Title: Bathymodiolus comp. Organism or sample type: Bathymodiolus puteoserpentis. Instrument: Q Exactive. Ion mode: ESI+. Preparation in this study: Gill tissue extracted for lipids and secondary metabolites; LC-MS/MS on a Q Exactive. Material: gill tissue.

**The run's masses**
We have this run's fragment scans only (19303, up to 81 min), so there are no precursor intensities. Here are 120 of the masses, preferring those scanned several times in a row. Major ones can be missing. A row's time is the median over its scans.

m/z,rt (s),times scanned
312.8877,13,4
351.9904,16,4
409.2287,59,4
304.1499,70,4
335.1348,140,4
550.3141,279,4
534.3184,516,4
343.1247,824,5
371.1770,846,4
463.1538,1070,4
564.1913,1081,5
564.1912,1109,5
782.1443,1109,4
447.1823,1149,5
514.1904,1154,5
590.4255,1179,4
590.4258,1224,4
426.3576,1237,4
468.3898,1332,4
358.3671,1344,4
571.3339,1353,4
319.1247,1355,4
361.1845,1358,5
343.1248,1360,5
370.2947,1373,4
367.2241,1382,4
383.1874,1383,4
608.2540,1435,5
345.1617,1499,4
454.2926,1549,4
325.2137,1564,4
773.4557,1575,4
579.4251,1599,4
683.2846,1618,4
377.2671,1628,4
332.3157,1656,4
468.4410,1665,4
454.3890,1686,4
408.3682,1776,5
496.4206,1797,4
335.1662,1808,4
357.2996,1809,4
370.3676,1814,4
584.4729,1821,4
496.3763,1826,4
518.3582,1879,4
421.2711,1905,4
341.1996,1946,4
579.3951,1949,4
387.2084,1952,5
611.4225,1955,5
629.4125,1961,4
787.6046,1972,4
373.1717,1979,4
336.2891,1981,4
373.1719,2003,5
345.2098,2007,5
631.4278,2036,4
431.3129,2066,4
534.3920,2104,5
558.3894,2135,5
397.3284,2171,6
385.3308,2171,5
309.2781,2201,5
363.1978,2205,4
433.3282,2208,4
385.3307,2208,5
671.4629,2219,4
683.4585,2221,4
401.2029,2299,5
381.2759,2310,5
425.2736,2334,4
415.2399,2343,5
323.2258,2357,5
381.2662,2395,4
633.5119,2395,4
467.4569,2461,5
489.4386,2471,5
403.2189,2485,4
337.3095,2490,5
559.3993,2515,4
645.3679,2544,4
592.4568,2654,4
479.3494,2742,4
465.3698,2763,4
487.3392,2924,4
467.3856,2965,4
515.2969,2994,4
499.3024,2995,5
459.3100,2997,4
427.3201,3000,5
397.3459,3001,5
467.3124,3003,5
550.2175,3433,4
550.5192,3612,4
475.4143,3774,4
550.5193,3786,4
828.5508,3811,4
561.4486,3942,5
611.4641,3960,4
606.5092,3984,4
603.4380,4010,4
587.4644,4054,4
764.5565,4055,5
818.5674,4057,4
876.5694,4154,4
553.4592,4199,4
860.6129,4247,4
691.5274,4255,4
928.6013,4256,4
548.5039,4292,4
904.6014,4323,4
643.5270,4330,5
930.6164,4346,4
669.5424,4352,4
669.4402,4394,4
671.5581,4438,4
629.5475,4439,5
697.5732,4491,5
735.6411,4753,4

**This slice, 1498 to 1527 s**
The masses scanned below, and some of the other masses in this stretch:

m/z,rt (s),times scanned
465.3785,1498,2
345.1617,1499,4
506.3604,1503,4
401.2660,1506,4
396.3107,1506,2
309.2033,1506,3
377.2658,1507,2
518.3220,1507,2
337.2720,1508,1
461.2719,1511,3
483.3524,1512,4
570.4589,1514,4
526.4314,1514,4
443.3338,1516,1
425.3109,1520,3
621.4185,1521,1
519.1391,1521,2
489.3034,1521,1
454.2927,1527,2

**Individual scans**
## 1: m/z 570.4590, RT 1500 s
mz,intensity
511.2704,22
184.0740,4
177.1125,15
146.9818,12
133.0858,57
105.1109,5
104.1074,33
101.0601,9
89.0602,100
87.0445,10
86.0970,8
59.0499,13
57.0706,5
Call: Tentative composition C29H64NO9+.
Assigned peaks: 57.0706 C4H9+; 59.0499 C3H7O+; 87.0445 C4H7O2+; 89.0602 C4H9O2+; 101.0601 C5H9O2+; 133.0858 C6H13O3+; 177.1125 C8H17O4+

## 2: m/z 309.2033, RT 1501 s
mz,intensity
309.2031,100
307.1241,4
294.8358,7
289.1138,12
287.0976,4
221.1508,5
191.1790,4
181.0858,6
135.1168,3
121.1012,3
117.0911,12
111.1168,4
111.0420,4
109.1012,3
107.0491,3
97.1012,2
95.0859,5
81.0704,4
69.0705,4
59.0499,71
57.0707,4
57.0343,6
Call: Tentatively 3-butanoyloxydodecanoic acid, CCCCCCCCCC(CC(=O)O)OC(=O)CCC or a related isomer (C16H30O4, [M+Na]+).
Assigned peaks: 57.0343 C3H5O+; 57.0707 C4H9+; 59.0499 C3H7O+; 69.0705 C5H9+; 81.0704 C6H9+; 95.0859 C7H11+; 109.1012 C8H13+; 111.0420 C4H8NaO2+; 111.1168 C8H15+; 117.0911 C6H13O2+; 135.1168 C10H15+; 191.1790 C14H23+; 309.2031 C16H30NaO4+ (precursor)
Chance of each structure for C16H30O4 [M+Na]+: 0.38 3-butanoyloxydodecanoic acid, CCCCCCCCCC(CC(=O)O)OC(=O)CCC; 0.62 something else

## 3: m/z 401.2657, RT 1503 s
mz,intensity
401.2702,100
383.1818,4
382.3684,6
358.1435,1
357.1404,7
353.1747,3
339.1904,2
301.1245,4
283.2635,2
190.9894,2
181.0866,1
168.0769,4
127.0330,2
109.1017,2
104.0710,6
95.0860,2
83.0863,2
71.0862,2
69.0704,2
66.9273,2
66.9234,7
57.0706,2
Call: Small ions: 168.0769 C7H10N3O2+, 109.1017 C8H13+, 104.0710 C4H10NO2+, 95.0860 C7H11+, 83.0863 C6H11+, 71.0862 C5H11+, 69.0704 C5H9+, 57.0706 C4H9+. Formula: undetermined. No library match.

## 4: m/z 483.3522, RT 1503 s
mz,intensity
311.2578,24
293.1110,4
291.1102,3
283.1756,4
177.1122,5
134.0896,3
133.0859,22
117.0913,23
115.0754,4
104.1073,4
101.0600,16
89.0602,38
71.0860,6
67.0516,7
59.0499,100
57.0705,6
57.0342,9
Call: Likely PPG (8), CC(O)COC(C)COC(C)COC(C)COC(C)COC(C)COC(C)COC(C)CO or a close isomer (C24H50O9, [M+H]+). Class: Organooxygen compounds.
Assigned peaks: 57.0342 C3H5O+; 57.0705 C4H9+; 59.0499 C3H7O+; 71.0860 C5H11+; 89.0602 C4H9O2+; 101.0600 C5H9O2+; 117.0913 C6H13O2+; 133.0859 C6H13O3+; 177.1122 C8H17O4+; 283.1756 C12H27O7+
Chance of each structure for C24H50O9 [M+H]+: 0.25 PPG (8), CC(O)COC(C)COC(C)COC(C)COC(C)COC(C)COC(C)COC(C)CO; 0.12 CC(O)COC(C)COC(C)COC(C)COCC(C)OCC(C)OCC(C)OCC(C)O; 0.63 something else

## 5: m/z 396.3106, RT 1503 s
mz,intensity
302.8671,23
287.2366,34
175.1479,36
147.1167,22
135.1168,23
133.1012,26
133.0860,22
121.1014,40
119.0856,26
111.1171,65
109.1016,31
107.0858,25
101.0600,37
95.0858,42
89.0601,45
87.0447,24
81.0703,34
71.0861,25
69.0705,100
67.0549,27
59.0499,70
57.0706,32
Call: Ion C23H42NO4+, likely [M+NH4]+ of C23H38O4; structure open.
Assigned peaks: 57.0706 C4H9+; 59.0499 C3H7O+; 67.0549 C5H7+; 69.0705 C5H9+; 71.0861 C5H11+; 81.0703 C6H9+; 87.0447 C4H7O2+; 95.0858 C7H11+; 101.0600 C5H9O2+; 107.0858 C8H11+; 109.1016 C8H13+; 111.1171 C8H15+; 119.0856 C9H11+; 121.1014 C9H13+; 133.1012 C10H13+; 135.1168 C10H15+; 147.1167 C11H15+; 175.1479 C13H19+

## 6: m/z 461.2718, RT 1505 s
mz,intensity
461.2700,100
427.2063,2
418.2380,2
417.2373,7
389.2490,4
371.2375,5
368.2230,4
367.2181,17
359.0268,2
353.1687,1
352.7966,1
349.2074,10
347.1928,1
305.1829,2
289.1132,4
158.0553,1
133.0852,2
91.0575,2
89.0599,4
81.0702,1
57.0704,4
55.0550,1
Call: Small ions: 89.0599 C4H9O2+, 81.0702 C6H9+, 57.0704 C4H9+. Formula: undetermined. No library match.

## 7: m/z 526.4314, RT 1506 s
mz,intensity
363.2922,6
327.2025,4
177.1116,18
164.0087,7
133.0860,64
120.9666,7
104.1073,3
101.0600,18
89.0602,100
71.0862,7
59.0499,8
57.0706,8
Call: Tentatively CCCCCCCCCCCCCOCCOCCOCCOCCOCCOCCOCCO or a related isomer (C27H56O8, [M+NH4]+). Class: Organooxygen compounds.
Assigned peaks: 57.0706 C4H9+; 59.0499 C3H7O+; 71.0862 C5H11+; 101.0600 C5H9O2+

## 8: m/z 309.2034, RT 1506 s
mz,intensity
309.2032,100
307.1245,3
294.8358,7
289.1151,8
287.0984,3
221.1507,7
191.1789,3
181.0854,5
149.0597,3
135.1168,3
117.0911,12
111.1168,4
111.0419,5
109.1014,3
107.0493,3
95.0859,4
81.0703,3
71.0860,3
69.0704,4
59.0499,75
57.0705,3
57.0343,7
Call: Tentatively 3-butanoyloxydodecanoic acid, CCCCCCCCCC(CC(=O)O)OC(=O)CCC or a related isomer (C16H30O4, [M+Na]+).
Assigned peaks: 57.0343 C3H5O+; 57.0705 C4H9+; 59.0499 C3H7O+; 69.0704 C5H9+; 95.0859 C7H11+; 111.0419 C4H8NaO2+; 111.1168 C8H15+; 117.0911 C6H13O2+; 309.2032 C16H30NaO4+ (precursor)
Chance of each structure for C16H30O4 [M+Na]+: 0.38 3-butanoyloxydodecanoic acid, CCCCCCCCCC(CC(=O)O)OC(=O)CCC; 0.62 something else

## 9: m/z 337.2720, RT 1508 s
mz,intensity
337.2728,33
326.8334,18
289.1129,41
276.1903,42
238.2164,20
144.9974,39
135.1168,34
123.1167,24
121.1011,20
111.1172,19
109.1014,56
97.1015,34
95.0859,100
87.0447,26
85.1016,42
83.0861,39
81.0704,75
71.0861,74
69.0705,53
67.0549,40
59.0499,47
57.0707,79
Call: Small ions: 135.1168 C10H15+, 123.1167 C9H15+, 121.1011 C9H13+, 111.1172 C8H15+, 109.1014 C8H13+, 97.1015 C7H13+, 95.0859 C7H11+, 87.0447 C4H7O2+, 85.1016 C6H13+, 83.0861 C6H11+, 81.0704 C6H9+, 71.0861 C5H11+, 69.0705 C5H9+, 67.0549 C5H7+, 59.0499 C3H7O+. Formula: undetermined. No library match.

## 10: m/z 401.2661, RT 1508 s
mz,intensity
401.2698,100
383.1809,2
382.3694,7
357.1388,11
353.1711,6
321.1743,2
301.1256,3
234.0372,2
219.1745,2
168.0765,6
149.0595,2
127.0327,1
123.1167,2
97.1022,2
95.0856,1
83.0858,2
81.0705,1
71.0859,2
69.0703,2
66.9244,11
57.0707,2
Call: Small ions: 123.1167 C9H15+, 95.0856 C7H11+, 83.0858 C6H11+, 81.0705 C6H9+, 71.0859 C5H11+, 69.0703 C5H9+. Formula: undetermined. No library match.

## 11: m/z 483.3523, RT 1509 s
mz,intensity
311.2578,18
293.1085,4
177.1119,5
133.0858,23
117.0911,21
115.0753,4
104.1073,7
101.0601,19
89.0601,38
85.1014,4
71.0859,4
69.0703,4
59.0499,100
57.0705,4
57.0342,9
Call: Likely PPG (8), CC(O)COC(C)COC(C)COC(C)COC(C)COC(C)COC(C)COC(C)CO or a close isomer (C24H50O9, [M+H]+). Class: Organooxygen compounds.
Assigned peaks: 57.0342 C3H5O+; 57.0705 C4H9+; 59.0499 C3H7O+; 71.0859 C5H11+; 89.0601 C4H9O2+; 101.0601 C5H9O2+; 117.0911 C6H13O2+; 133.0858 C6H13O3+; 177.1119 C8H17O4+
Chance of each structure for C24H50O9 [M+H]+: 0.25 PPG (8), CC(O)COC(C)COC(C)COC(C)COC(C)COC(C)COC(C)COC(C)CO; 0.12 CC(O)COC(C)COC(C)COC(C)COCC(C)OCC(C)OCC(C)OCC(C)O; 0.63 something else

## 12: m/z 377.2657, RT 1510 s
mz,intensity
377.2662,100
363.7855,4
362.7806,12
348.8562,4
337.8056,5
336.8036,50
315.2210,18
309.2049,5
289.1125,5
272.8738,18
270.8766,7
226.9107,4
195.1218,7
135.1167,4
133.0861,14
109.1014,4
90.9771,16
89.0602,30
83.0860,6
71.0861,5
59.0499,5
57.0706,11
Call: Small ions: 135.1167 C10H15+, 133.0861 C6H13O3+, 109.1014 C8H13+, 89.0602 C4H9O2+, 83.0860 C6H11+, 71.0861 C5H11+, 59.0499 C3H7O+, 57.0706 C4H9+. Formula: undetermined. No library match.

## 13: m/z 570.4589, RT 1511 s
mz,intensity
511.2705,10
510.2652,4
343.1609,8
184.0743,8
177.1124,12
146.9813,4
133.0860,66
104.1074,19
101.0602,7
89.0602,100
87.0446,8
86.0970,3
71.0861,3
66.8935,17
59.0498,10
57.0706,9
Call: Tentative composition C29H64NO9+.
Assigned peaks: 57.0706 C4H9+; 59.0498 C3H7O+; 87.0446 C4H7O2+; 89.0602 C4H9O2+; 101.0602 C5H9O2+; 133.0860 C6H13O3+; 177.1124 C8H17O4+
Chance of each structure for C29H60O9 [M+NH4]+: 0.12 CCCCCCCCCCCCCOCCOCCOCCOCCOCCOCCOCCOCCO; 0.04 CCCCCCCCCCCCOCC(C)OCCOCCOCCOCCOCCOCCOCCO; 0.84 something else

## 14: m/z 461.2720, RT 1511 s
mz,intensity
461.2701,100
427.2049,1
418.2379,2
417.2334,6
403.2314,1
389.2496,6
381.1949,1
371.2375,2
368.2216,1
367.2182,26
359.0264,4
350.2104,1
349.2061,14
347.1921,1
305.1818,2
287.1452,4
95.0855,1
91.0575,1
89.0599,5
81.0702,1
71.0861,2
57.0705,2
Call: Small ions: 95.0855 C7H11+, 89.0599 C4H9O2+, 71.0861 C5H11+, 57.0705 C4H9+. Formula: undetermined. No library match.

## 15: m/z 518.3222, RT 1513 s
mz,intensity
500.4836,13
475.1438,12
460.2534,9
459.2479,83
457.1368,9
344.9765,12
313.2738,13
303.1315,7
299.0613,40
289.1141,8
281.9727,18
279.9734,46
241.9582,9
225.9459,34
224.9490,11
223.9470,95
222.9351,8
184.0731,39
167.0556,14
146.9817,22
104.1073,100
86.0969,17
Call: Likely the lipid LPC 16:0 (C24H50NO7P, [M+Na]+).

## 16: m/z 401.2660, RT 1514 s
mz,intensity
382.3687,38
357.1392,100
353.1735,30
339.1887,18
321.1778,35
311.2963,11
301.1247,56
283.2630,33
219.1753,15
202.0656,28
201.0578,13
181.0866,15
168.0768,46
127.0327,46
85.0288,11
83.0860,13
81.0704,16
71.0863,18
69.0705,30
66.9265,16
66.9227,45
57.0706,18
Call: Tentative composition C23H38NaO4+. This ion alone may not settle the call.

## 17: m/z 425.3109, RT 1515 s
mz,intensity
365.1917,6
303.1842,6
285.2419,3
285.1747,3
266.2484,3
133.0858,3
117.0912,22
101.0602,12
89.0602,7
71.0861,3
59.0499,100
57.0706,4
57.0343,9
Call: [M+H]+ of C21H44O8, probably PPG (7), CC(O)COC(C)COC(C)COC(C)COC(C)COC(C)COC(C)CO. Class: Organooxygen compounds.
Assigned peaks: 57.0343 C3H5O+; 57.0706 C4H9+; 59.0499 C3H7O+; 89.0602 C4H9O2+ (*COC(C)CO); 101.0602 C5H9O2+; 117.0912 C6H13O2+
Chance of each structure for C21H44O8 [M+H]+: 0.71 PPG (7), CC(O)COC(C)COC(C)COC(C)COC(C)COC(C)COC(C)CO; 0.29 something else

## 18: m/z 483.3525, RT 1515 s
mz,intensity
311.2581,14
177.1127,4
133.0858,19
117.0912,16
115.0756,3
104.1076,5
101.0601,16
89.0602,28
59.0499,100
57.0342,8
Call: Likely PPG (8), CC(O)COC(C)COC(C)COC(C)COC(C)COC(C)COC(C)COC(C)CO or a close isomer (C24H50O9, [M+H]+). Class: Organooxygen compounds.
Assigned peaks: 57.0342 C3H5O+; 59.0499 C3H7O+; 89.0602 C4H9O2+; 101.0601 C5H9O2+; 117.0912 C6H13O2+; 133.0858 C6H13O3+
Chance of each structure for C24H50O9 [M+H]+: 0.25 PPG (8), CC(O)COC(C)COC(C)COC(C)COC(C)COC(C)COC(C)COC(C)CO; 0.12 CC(O)COC(C)COC(C)COC(C)COCC(C)OCC(C)OCC(C)OCC(C)O; 0.63 something else

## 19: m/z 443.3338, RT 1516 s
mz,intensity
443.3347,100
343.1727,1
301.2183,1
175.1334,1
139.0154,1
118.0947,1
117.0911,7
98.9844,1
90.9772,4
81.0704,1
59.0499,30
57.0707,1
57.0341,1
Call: Tentative composition C23H48NaO6+.
Assigned peaks: 57.0341 C3H5O+; 57.0707 C4H9+; 59.0499 C3H7O+; 117.0911 C6H13O2+; 175.1334 C9H19O3+; 443.3347 C23H48NaO6+ (precursor)
Chance of each structure for C23H48O6 [M+Na]+: 0.09 CCCCCCCCOC(C)COC(C)COC(C)COC(C)COC(C)CO; 0.07 CCCCCCCCOCC(C)OCC(C)OCC(C)OCC(C)OCC(C)O (in silico); 0.04 CCCCOCC(C)OCC(C)OCC(C)OCC(C)OCC(C)OCCCC; 0.80 something else

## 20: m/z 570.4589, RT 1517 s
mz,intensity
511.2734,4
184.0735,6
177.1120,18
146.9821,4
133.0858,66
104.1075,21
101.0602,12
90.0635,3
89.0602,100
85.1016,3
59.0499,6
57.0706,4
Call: Tentative composition C29H64NO9+.
Assigned peaks: 57.0706 C4H9+; 59.0499 C3H7O+; 89.0602 C4H9O2+; 101.0602 C5H9O2+; 133.0858 C6H13O3+; 177.1120 C8H17O4+

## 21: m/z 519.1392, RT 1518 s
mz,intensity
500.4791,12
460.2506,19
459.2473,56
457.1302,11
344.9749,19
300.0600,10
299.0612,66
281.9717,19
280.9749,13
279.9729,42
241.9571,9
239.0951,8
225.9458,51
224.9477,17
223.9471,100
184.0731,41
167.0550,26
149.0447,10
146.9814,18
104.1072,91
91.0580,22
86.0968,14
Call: Likely siloxane background ion. A better scan would help confirm this.

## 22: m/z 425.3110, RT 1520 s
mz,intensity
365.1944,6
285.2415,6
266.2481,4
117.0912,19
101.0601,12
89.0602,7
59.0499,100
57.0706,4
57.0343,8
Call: [M+H]+ of C21H44O8, probably PPG (7), CC(O)COC(C)COC(C)COC(C)COC(C)COC(C)COC(C)CO. Class: Organooxygen compounds.
Assigned peaks: 57.0343 C3H5O+; 59.0499 C3H7O+; 89.0602 C4H9O2+ (*COC(C)CO); 101.0601 C5H9O2+; 117.0912 C6H13O2+
Chance of each structure for C21H44O8 [M+H]+: 0.71 PPG (7), CC(O)COC(C)COC(C)COC(C)COC(C)COC(C)COC(C)CO; 0.29 something else

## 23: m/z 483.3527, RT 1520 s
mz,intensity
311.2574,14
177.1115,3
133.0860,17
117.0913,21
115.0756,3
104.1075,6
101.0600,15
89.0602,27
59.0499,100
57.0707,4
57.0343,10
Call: Likely PPG (8), CC(O)COC(C)COC(C)COC(C)COC(C)COC(C)COC(C)COC(C)CO or a close isomer (C24H50O9, [M+H]+). Class: Organooxygen compounds.
Assigned peaks: 57.0343 C3H5O+; 57.0707 C4H9+; 59.0499 C3H7O+; 89.0602 C4H9O2+; 101.0600 C5H9O2+; 117.0913 C6H13O2+; 133.0860 C6H13O3+
Chance of each structure for C24H50O9 [M+H]+: 0.25 PPG (8), CC(O)COC(C)COC(C)COC(C)COC(C)COC(C)COC(C)COC(C)CO; 0.12 CC(O)COC(C)COC(C)COC(C)COCC(C)OCC(C)OCC(C)OCC(C)O; 0.63 something else

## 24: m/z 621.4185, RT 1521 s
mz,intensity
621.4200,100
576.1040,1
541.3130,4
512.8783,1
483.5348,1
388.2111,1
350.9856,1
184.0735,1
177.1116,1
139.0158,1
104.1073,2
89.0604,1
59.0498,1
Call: The ion is C30H62NaO11+. This ion alone may not settle the call.

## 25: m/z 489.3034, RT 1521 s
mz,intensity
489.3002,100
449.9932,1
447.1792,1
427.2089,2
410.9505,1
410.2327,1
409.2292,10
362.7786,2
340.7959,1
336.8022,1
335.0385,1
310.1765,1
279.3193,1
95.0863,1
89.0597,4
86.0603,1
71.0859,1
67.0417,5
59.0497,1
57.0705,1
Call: Small ions: 95.0863 C7H11+, 89.0597 C4H9O2+, 86.0603 C4H8NO+, 71.0859 C5H11+, 59.0497 C3H7O+, 57.0705 C4H9+. Formula: undetermined. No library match.

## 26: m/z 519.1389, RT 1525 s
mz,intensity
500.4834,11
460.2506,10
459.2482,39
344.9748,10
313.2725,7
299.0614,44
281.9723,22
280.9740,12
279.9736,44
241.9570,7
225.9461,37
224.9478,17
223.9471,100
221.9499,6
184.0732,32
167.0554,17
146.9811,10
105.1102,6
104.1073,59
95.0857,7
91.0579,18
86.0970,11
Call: Likely siloxane background ion. A better scan would help confirm this.

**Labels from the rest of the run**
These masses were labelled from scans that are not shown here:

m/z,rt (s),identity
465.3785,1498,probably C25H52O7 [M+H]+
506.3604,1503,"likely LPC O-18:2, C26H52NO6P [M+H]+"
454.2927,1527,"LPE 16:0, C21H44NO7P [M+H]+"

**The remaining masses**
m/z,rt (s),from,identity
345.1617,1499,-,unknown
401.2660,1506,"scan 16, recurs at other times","tentatively C23H38NaO4+ (perhaps background, or a peak's tail)"
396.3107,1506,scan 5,probably C23H38O4 [M+NH4]+
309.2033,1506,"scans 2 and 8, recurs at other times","tentatively 3-butanoyloxydodecanoic acid or an isomer, C16H30O4 [M+Na]+ (perhaps background, or a peak's tail)"
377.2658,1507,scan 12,unknown
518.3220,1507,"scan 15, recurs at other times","likely LPC 16:0, C24H50NO7P [M+Na]+ (perhaps background, or a peak's tail)"
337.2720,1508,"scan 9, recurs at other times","unknown (perhaps background, or a peak's tail)"
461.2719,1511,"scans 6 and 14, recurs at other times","unknown (perhaps background, or a peak's tail)"
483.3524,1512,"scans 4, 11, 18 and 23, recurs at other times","likely PPG (8) or an isomer, C24H50O9 [M+H]+, usually a lab contaminant (perhaps background, or a peak's tail)"
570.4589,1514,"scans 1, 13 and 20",tentatively C29H64NO9+
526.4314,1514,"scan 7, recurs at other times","tentatively CCCCCCCCCCCCCOCCOCCOCCOCCOCCOCCOCCO or an isomer, C27H56O8 [M+NH4]+, usually a lab contaminant (perhaps background, or a peak's tail)"
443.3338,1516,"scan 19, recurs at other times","tentatively C23H48NaO6+ (perhaps background, or a peak's tail)"
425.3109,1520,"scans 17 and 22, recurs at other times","likely PPG (7), C21H44O8 [M+H]+, usually a lab contaminant (perhaps background, or a peak's tail)"
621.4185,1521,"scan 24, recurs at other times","probably C30H62NaO11+ (perhaps background, or a peak's tail)"
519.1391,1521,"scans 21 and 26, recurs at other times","probably a siloxane background ion (perhaps background, or a peak's tail)"
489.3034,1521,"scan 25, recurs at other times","unknown (perhaps background, or a peak's tail)"